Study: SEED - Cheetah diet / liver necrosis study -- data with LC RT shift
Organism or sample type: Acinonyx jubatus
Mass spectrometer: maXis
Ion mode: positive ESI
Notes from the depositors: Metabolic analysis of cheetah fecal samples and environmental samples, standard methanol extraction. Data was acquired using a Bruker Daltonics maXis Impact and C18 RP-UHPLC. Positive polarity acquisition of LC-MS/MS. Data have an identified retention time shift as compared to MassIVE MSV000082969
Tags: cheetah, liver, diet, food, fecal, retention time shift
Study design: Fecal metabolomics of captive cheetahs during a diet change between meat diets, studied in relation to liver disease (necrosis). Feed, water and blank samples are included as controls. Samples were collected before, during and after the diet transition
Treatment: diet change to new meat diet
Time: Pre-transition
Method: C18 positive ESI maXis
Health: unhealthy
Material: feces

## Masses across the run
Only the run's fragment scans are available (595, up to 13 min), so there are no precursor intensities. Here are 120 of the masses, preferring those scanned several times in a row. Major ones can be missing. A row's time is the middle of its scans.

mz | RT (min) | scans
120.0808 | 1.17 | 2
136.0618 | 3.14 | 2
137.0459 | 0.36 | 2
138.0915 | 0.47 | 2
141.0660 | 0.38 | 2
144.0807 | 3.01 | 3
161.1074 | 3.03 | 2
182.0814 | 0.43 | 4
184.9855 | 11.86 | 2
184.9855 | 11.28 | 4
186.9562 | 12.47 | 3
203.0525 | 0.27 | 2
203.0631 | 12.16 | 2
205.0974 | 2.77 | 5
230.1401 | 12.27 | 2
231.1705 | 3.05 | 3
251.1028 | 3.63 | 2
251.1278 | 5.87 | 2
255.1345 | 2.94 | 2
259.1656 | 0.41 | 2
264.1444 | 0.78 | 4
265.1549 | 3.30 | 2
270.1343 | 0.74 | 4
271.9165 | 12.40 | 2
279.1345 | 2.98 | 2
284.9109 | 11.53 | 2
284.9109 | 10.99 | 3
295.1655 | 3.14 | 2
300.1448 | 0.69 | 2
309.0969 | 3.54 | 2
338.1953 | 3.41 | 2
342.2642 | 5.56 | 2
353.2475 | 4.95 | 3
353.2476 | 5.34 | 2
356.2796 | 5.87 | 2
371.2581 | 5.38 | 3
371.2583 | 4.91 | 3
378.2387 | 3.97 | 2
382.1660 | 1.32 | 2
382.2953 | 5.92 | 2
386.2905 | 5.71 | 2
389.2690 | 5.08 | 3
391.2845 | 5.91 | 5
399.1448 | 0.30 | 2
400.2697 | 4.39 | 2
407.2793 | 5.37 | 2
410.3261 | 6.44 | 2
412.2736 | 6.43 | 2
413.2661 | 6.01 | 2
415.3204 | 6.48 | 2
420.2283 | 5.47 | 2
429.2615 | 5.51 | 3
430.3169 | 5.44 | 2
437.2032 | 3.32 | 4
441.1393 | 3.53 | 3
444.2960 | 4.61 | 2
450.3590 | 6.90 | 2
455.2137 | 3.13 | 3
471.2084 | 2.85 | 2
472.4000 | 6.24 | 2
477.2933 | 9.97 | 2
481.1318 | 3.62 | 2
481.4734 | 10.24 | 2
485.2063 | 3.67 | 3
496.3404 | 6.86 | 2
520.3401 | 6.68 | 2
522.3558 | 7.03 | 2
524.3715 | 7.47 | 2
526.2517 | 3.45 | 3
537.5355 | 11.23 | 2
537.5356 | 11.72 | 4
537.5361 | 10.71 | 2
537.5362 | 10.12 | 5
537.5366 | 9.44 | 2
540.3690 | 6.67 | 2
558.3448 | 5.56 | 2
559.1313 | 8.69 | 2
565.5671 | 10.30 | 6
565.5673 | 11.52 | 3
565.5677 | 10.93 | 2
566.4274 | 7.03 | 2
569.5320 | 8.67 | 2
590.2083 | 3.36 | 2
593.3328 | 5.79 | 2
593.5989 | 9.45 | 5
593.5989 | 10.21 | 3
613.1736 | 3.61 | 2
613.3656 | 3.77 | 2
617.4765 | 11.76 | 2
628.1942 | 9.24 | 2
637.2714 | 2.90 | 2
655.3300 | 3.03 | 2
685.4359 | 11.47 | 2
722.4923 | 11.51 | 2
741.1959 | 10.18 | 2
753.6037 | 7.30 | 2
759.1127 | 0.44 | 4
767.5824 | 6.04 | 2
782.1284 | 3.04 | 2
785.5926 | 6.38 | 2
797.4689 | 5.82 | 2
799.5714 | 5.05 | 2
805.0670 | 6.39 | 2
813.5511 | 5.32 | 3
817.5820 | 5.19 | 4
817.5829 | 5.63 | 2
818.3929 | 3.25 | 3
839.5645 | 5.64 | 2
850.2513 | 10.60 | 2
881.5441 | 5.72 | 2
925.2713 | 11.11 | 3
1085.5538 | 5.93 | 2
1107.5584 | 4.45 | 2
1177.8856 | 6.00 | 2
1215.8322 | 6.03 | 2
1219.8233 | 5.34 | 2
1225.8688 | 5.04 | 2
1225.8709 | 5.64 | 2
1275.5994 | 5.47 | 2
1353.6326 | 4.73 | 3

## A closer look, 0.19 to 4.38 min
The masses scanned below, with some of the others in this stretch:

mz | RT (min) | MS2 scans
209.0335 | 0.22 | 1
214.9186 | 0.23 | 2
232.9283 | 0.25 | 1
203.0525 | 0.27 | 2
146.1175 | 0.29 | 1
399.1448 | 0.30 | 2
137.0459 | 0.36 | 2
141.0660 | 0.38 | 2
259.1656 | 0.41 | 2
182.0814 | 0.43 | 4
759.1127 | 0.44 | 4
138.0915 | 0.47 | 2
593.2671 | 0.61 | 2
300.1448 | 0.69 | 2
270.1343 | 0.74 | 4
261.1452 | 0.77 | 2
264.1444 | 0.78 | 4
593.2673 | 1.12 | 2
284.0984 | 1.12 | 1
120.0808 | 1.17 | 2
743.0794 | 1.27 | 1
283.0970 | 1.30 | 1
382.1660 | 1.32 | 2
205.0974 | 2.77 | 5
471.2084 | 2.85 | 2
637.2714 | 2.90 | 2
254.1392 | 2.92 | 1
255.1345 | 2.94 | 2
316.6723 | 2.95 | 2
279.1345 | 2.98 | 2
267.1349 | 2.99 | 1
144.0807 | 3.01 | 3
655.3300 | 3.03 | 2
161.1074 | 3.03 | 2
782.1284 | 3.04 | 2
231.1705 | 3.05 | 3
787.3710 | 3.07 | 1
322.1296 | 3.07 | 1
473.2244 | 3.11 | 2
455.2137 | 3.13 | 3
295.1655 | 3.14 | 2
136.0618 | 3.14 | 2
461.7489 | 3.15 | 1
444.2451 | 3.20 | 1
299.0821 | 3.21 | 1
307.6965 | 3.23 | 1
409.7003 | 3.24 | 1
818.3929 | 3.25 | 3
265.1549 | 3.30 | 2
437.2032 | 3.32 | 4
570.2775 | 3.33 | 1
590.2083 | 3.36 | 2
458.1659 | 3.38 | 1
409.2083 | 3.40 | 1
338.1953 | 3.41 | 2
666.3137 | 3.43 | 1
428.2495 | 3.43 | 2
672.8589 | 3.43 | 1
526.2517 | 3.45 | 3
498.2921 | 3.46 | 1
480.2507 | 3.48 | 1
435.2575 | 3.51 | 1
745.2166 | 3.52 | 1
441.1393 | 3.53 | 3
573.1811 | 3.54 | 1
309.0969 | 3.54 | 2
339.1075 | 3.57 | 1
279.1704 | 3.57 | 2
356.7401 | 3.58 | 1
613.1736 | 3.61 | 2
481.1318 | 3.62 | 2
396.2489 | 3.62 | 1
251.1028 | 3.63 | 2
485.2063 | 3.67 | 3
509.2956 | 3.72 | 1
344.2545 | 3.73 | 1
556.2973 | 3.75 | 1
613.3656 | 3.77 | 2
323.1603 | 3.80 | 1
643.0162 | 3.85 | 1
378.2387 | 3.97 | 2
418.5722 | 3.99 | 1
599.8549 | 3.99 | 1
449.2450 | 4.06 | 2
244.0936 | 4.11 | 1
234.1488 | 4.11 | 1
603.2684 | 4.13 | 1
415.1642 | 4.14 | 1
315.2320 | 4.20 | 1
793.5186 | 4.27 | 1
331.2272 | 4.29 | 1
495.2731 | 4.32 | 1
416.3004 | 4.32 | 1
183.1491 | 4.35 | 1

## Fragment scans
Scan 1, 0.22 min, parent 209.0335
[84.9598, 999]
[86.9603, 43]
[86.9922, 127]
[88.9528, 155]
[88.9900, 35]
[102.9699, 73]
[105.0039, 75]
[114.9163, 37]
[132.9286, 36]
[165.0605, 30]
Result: Likely inorganic or metal-containing ion.

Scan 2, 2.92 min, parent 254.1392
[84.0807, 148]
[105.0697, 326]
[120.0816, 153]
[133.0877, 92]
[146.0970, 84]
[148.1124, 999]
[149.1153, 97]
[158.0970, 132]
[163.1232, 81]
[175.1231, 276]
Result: C13H20NO4+; most likely C13H19NO4 as [M+H]+. No structure assigned.
Peaks: 158.0970 C11H12N+; 148.1124 C10H14N+; 146.0970 C10H12N+; 120.0816 C8H10N+; 105.0697 C8H9+; 84.0807 C5H10N+

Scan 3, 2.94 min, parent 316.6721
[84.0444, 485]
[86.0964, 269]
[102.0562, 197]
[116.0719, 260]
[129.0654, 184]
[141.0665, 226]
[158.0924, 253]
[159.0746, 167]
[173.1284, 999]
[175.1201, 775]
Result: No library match. No formula scored well. Fragments with one fitting formula: 86.0964 C5H12N+, 84.0444 C4H6NO+.

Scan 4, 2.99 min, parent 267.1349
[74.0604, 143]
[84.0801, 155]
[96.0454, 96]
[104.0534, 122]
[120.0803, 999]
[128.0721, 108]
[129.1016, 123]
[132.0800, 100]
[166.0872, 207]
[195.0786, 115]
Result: Likely H-Thr-Phe-OH, CC(O)C(N)C(=O)NC(Cc1ccccc1)C(=O)O or a close isomer (C13H18N2O4, [M+H]+). Class: Carboxylic acids and derivatives. A better scan would help confirm this.
Structure candidates for C13H18N2O4 [M+H]+, most likely first: 0.36 H-Thr-Phe-OH, CC(O)C(N)C(=O)NC(Cc1ccccc1)C(=O)O; 0.64 not listed
Peaks: 166.0872 C9H12NO2+; 132.0800 C9H10N+; 129.1016 C6H13N2O+; 120.0803 C8H10N+; 84.0801 C5H10N+; 74.0604 C3H8NO+

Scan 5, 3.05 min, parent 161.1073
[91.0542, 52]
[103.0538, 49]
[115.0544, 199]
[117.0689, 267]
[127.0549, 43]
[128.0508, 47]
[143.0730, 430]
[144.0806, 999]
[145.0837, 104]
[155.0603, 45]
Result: Likely Tryptamine, NCCc1c[nH]c2ccccc12 (C10H12N2, [M+H]+). Class: Indoles and derivatives.
Structure candidates for C10H12N2 [M+H]+, most likely first: 0.83 Tryptamine, NCCc1c[nH]c2ccccc12; 0.17 not listed
Peaks: 144.0806 C10H10N+ loss of NH3; 143.0730 C10H9N+•; 117.0689 C9H9+ loss of CH4N2; 115.0544 C9H7+ loss of CH6N2; 103.0538 C8H7+ loss of C2H6N2; 91.0542 C7H7+ loss of C3H6N2

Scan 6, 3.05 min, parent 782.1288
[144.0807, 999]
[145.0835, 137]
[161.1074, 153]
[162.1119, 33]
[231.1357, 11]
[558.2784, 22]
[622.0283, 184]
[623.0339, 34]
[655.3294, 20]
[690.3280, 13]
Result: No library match. No formula scored well. Fragments with one fitting formula: 161.1074 C10H13N2+, 144.0807 C10H10N+.

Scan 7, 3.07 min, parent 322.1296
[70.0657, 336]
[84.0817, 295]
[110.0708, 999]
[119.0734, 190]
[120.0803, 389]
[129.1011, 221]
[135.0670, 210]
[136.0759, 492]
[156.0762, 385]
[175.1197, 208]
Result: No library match. No formula scored well. Fragments with one fitting formula: 136.0759 C8H10NO+, 135.0670 C6H7N4+, 110.0708 C5H8N3+, 70.0657 C4H8N+.

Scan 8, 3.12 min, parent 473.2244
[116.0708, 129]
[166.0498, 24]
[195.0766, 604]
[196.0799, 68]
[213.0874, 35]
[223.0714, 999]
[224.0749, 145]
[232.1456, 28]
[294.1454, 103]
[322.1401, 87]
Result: Ion formula probably C20H33N4O9+. Another ion of the same compound would help confirm this.
Peaks: 322.1401 C15H20N3O5+; 294.1454 C14H20N3O4+; 223.0714 C10H11N2O4+; 195.0766 C9H11N2O3+; 116.0708 C5H10NO2+

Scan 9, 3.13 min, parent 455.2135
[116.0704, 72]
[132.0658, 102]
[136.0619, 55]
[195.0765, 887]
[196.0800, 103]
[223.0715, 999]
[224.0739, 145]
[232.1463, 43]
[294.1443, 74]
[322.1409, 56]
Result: Ion formula probably C20H31N4O8+. Another ion of the same compound would help confirm this.
Peaks: 294.1443 C14H20N3O4+; 223.0715 C10H11N2O4+; 195.0765 C9H11N2O3+; 132.0658 C5H10NO3+; 116.0704 C5H10NO2+

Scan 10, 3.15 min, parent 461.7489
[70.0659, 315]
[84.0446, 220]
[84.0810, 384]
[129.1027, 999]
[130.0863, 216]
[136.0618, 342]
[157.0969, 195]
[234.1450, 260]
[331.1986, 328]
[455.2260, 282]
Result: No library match. No formula scored well. Fragments with one fitting formula: 157.0969 C7H13N2O2+, 136.0618 C5H6N5+, 130.0863 C6H12NO2+, 129.1027 C6H13N2O+, 84.0810 C5H10N+, 84.0446 C4H6NO+.

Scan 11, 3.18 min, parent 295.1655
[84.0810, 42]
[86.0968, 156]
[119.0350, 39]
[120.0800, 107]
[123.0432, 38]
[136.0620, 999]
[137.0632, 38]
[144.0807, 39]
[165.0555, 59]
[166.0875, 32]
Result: The ion is C15H23N2O4+. A better scan would help confirm this.

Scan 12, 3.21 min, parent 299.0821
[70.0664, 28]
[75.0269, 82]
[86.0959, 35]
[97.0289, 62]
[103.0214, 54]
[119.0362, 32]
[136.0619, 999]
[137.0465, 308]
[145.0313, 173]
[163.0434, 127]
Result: The ion is C11H15N4O4S+.

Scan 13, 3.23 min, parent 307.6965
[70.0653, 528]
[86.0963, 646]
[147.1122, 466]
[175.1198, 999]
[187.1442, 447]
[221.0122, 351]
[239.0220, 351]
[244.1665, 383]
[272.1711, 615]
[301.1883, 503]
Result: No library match. No formula scored well. Fragments with one fitting formula: 86.0963 C5H12N+, 70.0653 C4H8N+.

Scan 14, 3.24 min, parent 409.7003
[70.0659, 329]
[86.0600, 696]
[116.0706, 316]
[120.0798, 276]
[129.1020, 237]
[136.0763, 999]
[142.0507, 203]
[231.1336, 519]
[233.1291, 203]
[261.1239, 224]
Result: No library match. No formula scored well. Fragments with one fitting formula: 136.0763 C8H10NO+, 129.1020 C6H13N2O+, 116.0706 C5H10NO2+, 86.0600 C4H8NO+.

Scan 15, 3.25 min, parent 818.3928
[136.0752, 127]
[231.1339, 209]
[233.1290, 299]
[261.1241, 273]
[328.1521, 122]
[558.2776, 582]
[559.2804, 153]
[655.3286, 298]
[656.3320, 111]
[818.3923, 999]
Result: Ion formula probably C38H56N7O13+.
Peaks: 818.3923 C38H56N7O13+ precursor; 655.3286 C29H47N6O11+; 558.2776 C24H40N5O10+; 328.1521 C15H18N7O2+; 261.1241 C14H17N2O3+; 233.1290 C13H17N2O2+; 231.1339 C10H19N2O4+; 136.0752 C8H10NO+

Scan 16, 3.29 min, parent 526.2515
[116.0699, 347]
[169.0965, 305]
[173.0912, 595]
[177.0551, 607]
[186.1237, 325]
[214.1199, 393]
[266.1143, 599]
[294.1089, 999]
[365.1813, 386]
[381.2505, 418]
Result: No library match. No formula scored well.

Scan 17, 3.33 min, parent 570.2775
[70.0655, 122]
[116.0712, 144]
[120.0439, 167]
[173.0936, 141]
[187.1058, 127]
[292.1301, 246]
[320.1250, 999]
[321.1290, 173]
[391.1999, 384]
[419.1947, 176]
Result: Ion formula probably C25H40N5O10+. Another ion of the same compound would help confirm this.
Peaks: 320.1250 C15H18N3O5+; 292.1301 C14H18N3O4+; 120.0439 C7H6NO+; 116.0712 C5H10NO2+; 70.0655 C4H8N+

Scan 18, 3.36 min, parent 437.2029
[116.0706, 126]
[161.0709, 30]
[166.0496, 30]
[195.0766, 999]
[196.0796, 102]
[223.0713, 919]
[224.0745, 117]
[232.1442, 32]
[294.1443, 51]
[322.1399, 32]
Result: Ion formula probably C20H29N4O7+.
Peaks: 294.1443 C14H20N3O4+; 223.0713 C10H11N2O4+; 195.0766 C9H11N2O3+; 116.0706 C5H10NO2+

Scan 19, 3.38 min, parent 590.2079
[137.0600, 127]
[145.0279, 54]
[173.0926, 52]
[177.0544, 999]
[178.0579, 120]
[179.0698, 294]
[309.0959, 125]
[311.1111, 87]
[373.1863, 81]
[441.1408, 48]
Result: Ion C25H27F3N9O5+; neutral C25H26F3N9O5, RDBE 16; structure open.
Peaks: 309.0959 C14H12F3N4O+; 177.0544 C10H9O3+; 173.0926 C7H13N2O3+

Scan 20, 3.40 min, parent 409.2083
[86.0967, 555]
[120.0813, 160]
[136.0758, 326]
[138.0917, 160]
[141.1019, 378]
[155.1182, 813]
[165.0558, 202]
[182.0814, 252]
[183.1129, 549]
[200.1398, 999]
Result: Tentatively Asn-Leu-Tyr, CC(C)CC(NC(=O)C(N)CC(N)=O)C(=O)NC(Cc1ccc(O)cc1)C(=O)O or a related isomer (C19H28N4O6, [M+H]+). Class: Polypeptides.
Structure candidates for C19H28N4O6 [M+H]+, most likely first: 0.42 Asn-Leu-Tyr, CC(C)CC(NC(=O)C(N)CC(N)=O)C(=O)NC(Cc1ccc(O)cc1)C(=O)O; 0.10 Asn-Ile-Tyr, CCC(C)C(NC(=O)C(N)CC(N)=O)C(=O)NC(Cc1ccc(O)cc1)C(=O)O; 0.48 not listed
Peaks: 200.1398 C9H18N3O2+; 183.1129 C9H15N2O2+; 182.0814 C9H12NO3+; 155.1182 C8H15N2O+; 141.1019 C7H13N2O+; 138.0917 C8H12NO+; 136.0758 C8H10NO+; 120.0813 C8H10N+; 86.0967 C5H12N+

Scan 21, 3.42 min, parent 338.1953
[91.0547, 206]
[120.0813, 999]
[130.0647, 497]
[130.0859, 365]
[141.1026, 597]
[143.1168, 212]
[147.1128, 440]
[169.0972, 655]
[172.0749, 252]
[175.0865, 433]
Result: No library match. No formula scored well. Fragments with one fitting formula: 147.1128 C6H15N2O2+, 141.1026 C7H13N2O+, 130.0859 C6H12NO2+, 120.0813 C8H10N+, 91.0547 C7H7+.

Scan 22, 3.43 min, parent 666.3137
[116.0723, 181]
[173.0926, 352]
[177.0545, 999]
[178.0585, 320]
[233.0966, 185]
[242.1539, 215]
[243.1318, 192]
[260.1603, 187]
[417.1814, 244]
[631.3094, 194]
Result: C26H48N7O11S+; most likely C26H47N7O11S as [M+H]+. No structure assigned. Class: Carboxylic acids and derivatives. A better scan would help confirm this.
Peaks: 260.1603 C11H22N3O4+; 243.1318 C9H17N5O3+•; 242.1539 C16H20NO+; 233.0966 C17H13O+; 173.0926 C7H13N2O3+

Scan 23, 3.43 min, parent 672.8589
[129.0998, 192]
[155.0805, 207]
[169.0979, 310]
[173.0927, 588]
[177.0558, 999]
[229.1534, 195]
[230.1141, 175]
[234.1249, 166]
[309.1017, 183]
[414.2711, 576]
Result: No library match. No formula scored well.

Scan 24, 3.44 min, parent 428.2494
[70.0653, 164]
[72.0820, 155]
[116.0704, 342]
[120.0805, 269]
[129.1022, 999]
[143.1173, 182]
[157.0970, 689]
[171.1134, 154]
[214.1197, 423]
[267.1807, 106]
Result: Tentatively CC(C)C(NC(=O)CN)C(=O)NCC(=O)NC(C(=O)N1CCCC1C(=O)O)C(C)C or a related isomer (C19H33N5O6, [M+H]+). Class: Polypeptides.
Peaks: 171.1134 C8H15N2O2+; 157.0970 C7H13N2O2+; 143.1173 C7H15N2O+; 129.1022 C6H13N2O+; 120.0805 C8H10N+; 116.0704 C5H10NO2+; 70.0653 C4H8N+

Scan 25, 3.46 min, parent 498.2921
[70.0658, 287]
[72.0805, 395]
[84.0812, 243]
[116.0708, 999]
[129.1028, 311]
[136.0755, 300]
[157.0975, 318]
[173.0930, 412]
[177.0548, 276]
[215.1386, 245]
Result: C23H40N5O7+; most likely C23H39N5O7 as [M+H]+. No structure assigned. A better scan would help confirm this.
Peaks: 215.1386 C10H19N2O3+; 177.0548 C10H9O3+; 173.0930 C7H13N2O3+; 157.0975 C7H13N2O2+; 136.0755 C8H10NO+; 129.1028 C6H13N2O+; 116.0708 C5H10NO2+; 84.0812 C5H10N+; 72.0805 C4H10N+; 70.0658 C4H8N+

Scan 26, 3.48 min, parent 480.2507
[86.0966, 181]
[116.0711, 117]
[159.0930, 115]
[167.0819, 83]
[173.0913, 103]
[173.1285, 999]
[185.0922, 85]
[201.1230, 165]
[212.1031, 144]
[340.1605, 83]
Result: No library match. No formula scored well. Fragments with one fitting formula: 173.1285 C8H17N2O2+, 167.0819 C8H11N2O2+, 116.0711 C5H10NO2+, 86.0966 C5H12N+.

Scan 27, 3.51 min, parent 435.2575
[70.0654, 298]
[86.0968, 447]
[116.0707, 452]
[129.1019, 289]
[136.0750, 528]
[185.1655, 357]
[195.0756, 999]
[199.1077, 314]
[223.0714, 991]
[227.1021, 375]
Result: C20H36N4NaO5+; most likely C20H36N4O5 as [M+Na]+. No structure assigned. Another ion of the same compound would help confirm this.
Peaks: 227.1021 C10H15N2O4+; 223.0714 C10H11N2O4+; 199.1077 C9H15N2O3+; 195.0756 C9H11N2O3+; 185.1655 C10H21N2O+; 136.0750 C8H10NO+; 129.1019 C6H13N2O+; 116.0707 C5H10NO2+; 86.0968 C5H12N+; 70.0654 C4H8N+

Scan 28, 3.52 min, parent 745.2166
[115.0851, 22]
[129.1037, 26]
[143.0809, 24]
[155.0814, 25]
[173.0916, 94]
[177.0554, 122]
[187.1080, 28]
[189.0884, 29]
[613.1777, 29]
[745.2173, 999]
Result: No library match. No formula scored well. Fragments with one fitting formula: 173.0916 C7H13N2O3+, 155.0814 C7H11N2O2+.

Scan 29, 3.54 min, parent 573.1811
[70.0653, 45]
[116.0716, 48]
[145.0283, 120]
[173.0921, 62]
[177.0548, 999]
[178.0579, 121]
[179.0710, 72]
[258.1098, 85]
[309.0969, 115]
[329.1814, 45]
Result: Ion formula probably C25H33O15+.
Peaks: 309.0969 C15H17O7+; 179.0710 C10H11O3+; 177.0548 C10H9O3+; 145.0283 C9H5O2+

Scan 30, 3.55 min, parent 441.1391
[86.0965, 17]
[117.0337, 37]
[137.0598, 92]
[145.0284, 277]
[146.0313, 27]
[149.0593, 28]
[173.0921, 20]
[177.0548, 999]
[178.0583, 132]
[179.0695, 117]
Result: Ion formula probably C20H25O11+.
Structure candidates for C20H26O12 [M+H-H2O]+, most likely first: 0.07 COc1cc(C=CC(=O)OC2C(OCC3OC(O)C(O)C3O)OC(CO)C2O)ccc1O; 0.05 COc1cc(C=CC(=O)OC2C(OCC(O)C(O)C(O)C=O)OC(CO)C2O)ccc1O; 0.04 COc1cc(C=CC(=O)OCC2OC(OC3C(O)COC(O)C3O)C(O)C2O)ccc1O; 0.04 COc1cc(C=CC(=O)OCC2OC(O)C(OC3OCC(O)C(O)C3O)C2O)ccc1O; 0.03 2'-(E)-Feruloyl-3-(arabinosylxylose), COc1cc(C=CC(=O)OC2C(OC3C(O)COC(O)C3O)OC(CO)C2O)ccc1O; 0.77 not listed
Peaks: 179.0695 C10H11O3+; 177.0548 C10H9O3+; 145.0284 C9H5O2+; 137.0598 C8H9O2+

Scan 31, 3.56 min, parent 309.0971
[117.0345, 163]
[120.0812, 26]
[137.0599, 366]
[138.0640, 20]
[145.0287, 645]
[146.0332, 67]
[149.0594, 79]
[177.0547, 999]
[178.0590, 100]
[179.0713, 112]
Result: C15H17O7+; most likely C15H16O7 as [M+H]+. No structure assigned.
Peaks: 179.0713 C10H11O3+; 177.0547 C10H9O3+; 149.0594 C9H9O2+; 145.0287 C9H5O2+; 137.0599 C8H9O2+

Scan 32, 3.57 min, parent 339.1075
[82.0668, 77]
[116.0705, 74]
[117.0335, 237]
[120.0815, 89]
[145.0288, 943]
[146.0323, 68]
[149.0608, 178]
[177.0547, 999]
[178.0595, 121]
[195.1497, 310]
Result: The ion is C16H19O8+. Class: Cinnamic acids and derivatives. A better scan would help confirm this.
Peaks: 177.0547 C10H9O3+; 145.0288 C9H5O2+; 117.0335 C8H5O+

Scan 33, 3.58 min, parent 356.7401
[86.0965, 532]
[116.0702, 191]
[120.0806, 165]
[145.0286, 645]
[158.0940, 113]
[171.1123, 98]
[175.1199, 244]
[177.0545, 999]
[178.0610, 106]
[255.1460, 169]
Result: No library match. No formula scored well. Fragments with one fitting formula: 120.0806 C8H10N+, 116.0702 C5H10NO2+, 86.0965 C5H12N+.

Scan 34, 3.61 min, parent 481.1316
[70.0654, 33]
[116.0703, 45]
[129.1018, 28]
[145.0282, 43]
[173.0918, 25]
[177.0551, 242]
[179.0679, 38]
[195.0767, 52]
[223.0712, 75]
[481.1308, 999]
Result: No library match. No formula scored well. Fragments with one fitting formula: 173.0918 C7H13N2O3+, 116.0703 C5H10NO2+, 70.0654 C4H8N+.

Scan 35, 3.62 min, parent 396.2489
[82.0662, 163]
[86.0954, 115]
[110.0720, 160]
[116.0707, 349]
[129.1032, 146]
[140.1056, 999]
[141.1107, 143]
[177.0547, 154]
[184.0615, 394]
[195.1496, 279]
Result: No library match. No formula scored well. Fragments with one fitting formula: 116.0707 C5H10NO2+.

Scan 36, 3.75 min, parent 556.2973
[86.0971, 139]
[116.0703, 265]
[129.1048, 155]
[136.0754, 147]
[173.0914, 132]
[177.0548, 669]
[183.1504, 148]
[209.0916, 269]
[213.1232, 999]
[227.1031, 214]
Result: C25H42N5O9+; most likely C25H41N5O9 as [M+H]+. No structure assigned. A better scan would help confirm this.
Structure candidates for C25H41N5O9 [M+H]+, most likely first: 0.19 CC(=O)NC(C(=O)NC(C(=O)NC(C(=O)N1CCCC1C(=O)N1CCCC1C(=O)O)C(C)C)C(C)O)C(C)O (in silico); 0.81 not listed
Peaks: 227.1031 C10H15N2O4+; 213.1232 C10H17N2O3+; 209.0916 C10H13N2O3+; 177.0548 C10H9O3+; 173.0914 C7H13N2O3+; 136.0754 C8H10NO+; 116.0703 C5H10NO2+; 86.0971 C5H12N+

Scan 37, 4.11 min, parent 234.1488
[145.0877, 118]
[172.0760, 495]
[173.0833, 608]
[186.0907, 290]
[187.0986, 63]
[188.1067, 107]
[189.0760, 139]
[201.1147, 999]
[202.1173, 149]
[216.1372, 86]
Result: The ion is C14H20NO2+. Class: Indoles and derivatives.
Peaks: 201.1147 C13H15NO+•; 188.1067 C12H14NO+ loss of C2H6O; 186.0907 C12H12NO+; 173.0833 C11H11NO+•; 172.0760 C11H10NO+

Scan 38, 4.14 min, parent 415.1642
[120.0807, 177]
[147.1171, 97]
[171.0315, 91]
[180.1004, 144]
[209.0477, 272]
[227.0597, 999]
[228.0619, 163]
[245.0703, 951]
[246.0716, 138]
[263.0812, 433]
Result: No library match. No formula scored well. Fragments with one fitting formula: 147.1171 C11H15+, 120.0807 C8H10N+.

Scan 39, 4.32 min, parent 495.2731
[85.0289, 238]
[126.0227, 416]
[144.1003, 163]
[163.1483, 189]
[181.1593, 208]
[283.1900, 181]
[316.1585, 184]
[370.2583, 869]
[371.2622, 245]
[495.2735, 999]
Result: C22H43N2O8S+; most likely C22H42N2O8S as [M+H]+. No structure assigned.
Structure candidates for C22H42N2O8S [M+H]+, most likely first: 0.21 C[N+](C)(C)CC(CC(=O)[O-])OC(=O)CCCCCCCCCCCC(=O)NCCS(=O)(=O)O (in silico); 0.79 not listed
Peaks: 495.2735 C22H43N2O8S+ precursor; 370.2583 C20H36NO5+; 316.1585 C15H26NO4S+; 283.1900 C16H27O4+; 181.1593 C12H21O+; 163.1483 C12H19+; 126.0227 C2H8NO3S+; 85.0289 C4H5O2+

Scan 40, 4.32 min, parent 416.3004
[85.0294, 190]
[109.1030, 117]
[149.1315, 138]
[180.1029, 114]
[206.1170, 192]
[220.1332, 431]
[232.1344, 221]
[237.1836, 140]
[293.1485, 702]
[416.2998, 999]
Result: Ion formula probably C22H42NO6+. This spectrum alone may not be enough to confirm it.

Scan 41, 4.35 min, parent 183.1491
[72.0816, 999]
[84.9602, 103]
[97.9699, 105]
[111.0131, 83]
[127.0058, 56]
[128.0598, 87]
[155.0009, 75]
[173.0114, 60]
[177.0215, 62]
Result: C10H19N2O+; most likely C10H18N2O as [M+H]+. No structure assigned. A better scan would help confirm this.
Peaks: 72.0816 C4H10N+

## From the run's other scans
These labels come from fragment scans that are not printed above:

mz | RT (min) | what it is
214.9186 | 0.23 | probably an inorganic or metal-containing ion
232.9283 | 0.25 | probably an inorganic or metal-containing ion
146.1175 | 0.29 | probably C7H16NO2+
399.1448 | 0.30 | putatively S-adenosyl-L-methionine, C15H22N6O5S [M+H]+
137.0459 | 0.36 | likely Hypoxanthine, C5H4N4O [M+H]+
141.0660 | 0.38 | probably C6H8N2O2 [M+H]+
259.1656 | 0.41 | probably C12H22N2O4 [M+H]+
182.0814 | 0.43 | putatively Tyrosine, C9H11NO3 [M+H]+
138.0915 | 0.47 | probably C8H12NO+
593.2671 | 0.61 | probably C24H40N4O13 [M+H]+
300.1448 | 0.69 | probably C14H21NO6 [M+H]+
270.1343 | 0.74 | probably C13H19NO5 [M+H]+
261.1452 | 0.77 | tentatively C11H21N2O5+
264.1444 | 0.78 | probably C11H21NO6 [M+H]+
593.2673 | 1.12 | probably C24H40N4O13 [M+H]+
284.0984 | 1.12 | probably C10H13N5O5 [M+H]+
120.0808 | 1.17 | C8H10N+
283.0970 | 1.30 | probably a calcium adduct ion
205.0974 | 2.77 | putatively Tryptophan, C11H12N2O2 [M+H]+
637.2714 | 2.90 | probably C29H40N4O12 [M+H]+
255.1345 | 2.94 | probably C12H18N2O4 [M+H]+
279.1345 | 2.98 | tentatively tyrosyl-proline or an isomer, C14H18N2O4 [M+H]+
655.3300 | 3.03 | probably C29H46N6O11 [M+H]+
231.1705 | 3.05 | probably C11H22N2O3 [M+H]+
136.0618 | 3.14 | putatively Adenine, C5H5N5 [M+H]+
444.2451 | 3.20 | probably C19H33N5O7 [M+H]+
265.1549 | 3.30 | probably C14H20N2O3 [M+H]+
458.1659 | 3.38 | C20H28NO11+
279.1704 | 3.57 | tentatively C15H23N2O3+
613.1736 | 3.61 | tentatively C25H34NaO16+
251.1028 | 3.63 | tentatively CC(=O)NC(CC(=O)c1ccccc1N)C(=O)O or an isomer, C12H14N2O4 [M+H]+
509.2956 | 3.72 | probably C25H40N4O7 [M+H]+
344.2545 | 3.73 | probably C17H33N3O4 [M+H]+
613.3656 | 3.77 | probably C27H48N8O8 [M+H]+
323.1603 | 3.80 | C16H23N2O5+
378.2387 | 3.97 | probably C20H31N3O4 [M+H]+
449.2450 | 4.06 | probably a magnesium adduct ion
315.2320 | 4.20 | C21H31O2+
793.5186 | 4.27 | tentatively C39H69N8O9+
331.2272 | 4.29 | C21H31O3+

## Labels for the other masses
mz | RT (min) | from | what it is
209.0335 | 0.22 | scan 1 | probably an inorganic or metal-containing ion
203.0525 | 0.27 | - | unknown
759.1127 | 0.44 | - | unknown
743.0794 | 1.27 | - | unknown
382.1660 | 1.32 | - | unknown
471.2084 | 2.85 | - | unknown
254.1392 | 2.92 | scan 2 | probably C13H19NO4 [M+H]+
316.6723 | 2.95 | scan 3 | unknown
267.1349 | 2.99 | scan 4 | likely H-Thr-Phe-OH or an isomer, C13H18N2O4 [M+H]+
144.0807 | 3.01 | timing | probably [M+H-NH3]+ of the molecule that gives 161.1074 (likely Tryptamine)
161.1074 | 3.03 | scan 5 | likely Tryptamine, C10H12N2 [M+H]+
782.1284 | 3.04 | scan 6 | unknown
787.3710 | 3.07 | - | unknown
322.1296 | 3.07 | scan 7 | unknown
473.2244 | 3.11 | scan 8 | tentatively C20H33N4O9+
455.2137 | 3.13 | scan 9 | tentatively C20H31N4O8+
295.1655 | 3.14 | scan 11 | probably C15H23N2O4+
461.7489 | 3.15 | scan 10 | unknown
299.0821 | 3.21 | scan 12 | probably C11H15N4O4S+
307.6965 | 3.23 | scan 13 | unknown
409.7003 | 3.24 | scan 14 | unknown
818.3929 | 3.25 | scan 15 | tentatively C38H56N7O13+
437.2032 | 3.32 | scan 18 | tentatively C20H29N4O7+
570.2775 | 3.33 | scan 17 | tentatively C25H40N5O10+
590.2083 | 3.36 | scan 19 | C25H27F3N9O5+
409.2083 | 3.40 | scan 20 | tentatively Asn-Leu-Tyr or an isomer, C19H28N4O6 [M+H]+
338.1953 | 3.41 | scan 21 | unknown
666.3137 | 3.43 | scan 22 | probably C26H47N7O11S [M+H]+
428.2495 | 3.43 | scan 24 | tentatively CC(C)C(NC(=O)CN)C(=O)NCC(=O)NC(C(=O)N1CCCC1C(=O)O)C(C)C or an isomer, C19H33N5O6 [M+H]+
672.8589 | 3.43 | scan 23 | unknown
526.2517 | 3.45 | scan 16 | unknown
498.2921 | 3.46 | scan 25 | probably C23H39N5O7 [M+H]+
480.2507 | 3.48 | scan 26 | unknown
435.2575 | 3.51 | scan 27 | probably C20H36N4O5 [M+Na]+
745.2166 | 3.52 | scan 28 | unknown
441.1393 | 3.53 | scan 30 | tentatively C20H25O11+
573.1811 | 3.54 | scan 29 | tentatively C25H33O15+
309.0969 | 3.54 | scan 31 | probably C15H16O7 [M+H]+
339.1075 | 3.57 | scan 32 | probably C16H19O8+
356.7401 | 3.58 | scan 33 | unknown
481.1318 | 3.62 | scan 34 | unknown
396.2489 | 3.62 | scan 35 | unknown
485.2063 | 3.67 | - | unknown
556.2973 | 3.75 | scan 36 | probably C25H41N5O9 [M+H]+
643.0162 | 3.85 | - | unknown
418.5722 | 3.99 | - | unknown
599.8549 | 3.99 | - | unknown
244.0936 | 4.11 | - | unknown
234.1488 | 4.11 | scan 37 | C14H20NO2+
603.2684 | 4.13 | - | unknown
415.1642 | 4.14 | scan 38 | unknown
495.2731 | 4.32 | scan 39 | probably C22H42N2O8S [M+H]+
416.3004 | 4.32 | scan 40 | tentatively C22H42NO6+
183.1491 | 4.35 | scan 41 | probably C10H18N2O [M+H]+

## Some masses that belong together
- At 3.03 min, 2 masses probably come from one molecule, likely Tryptamine (C10H12N2): 161.1074 [M+H]+ and 144.0807 [M+H-NH3]+.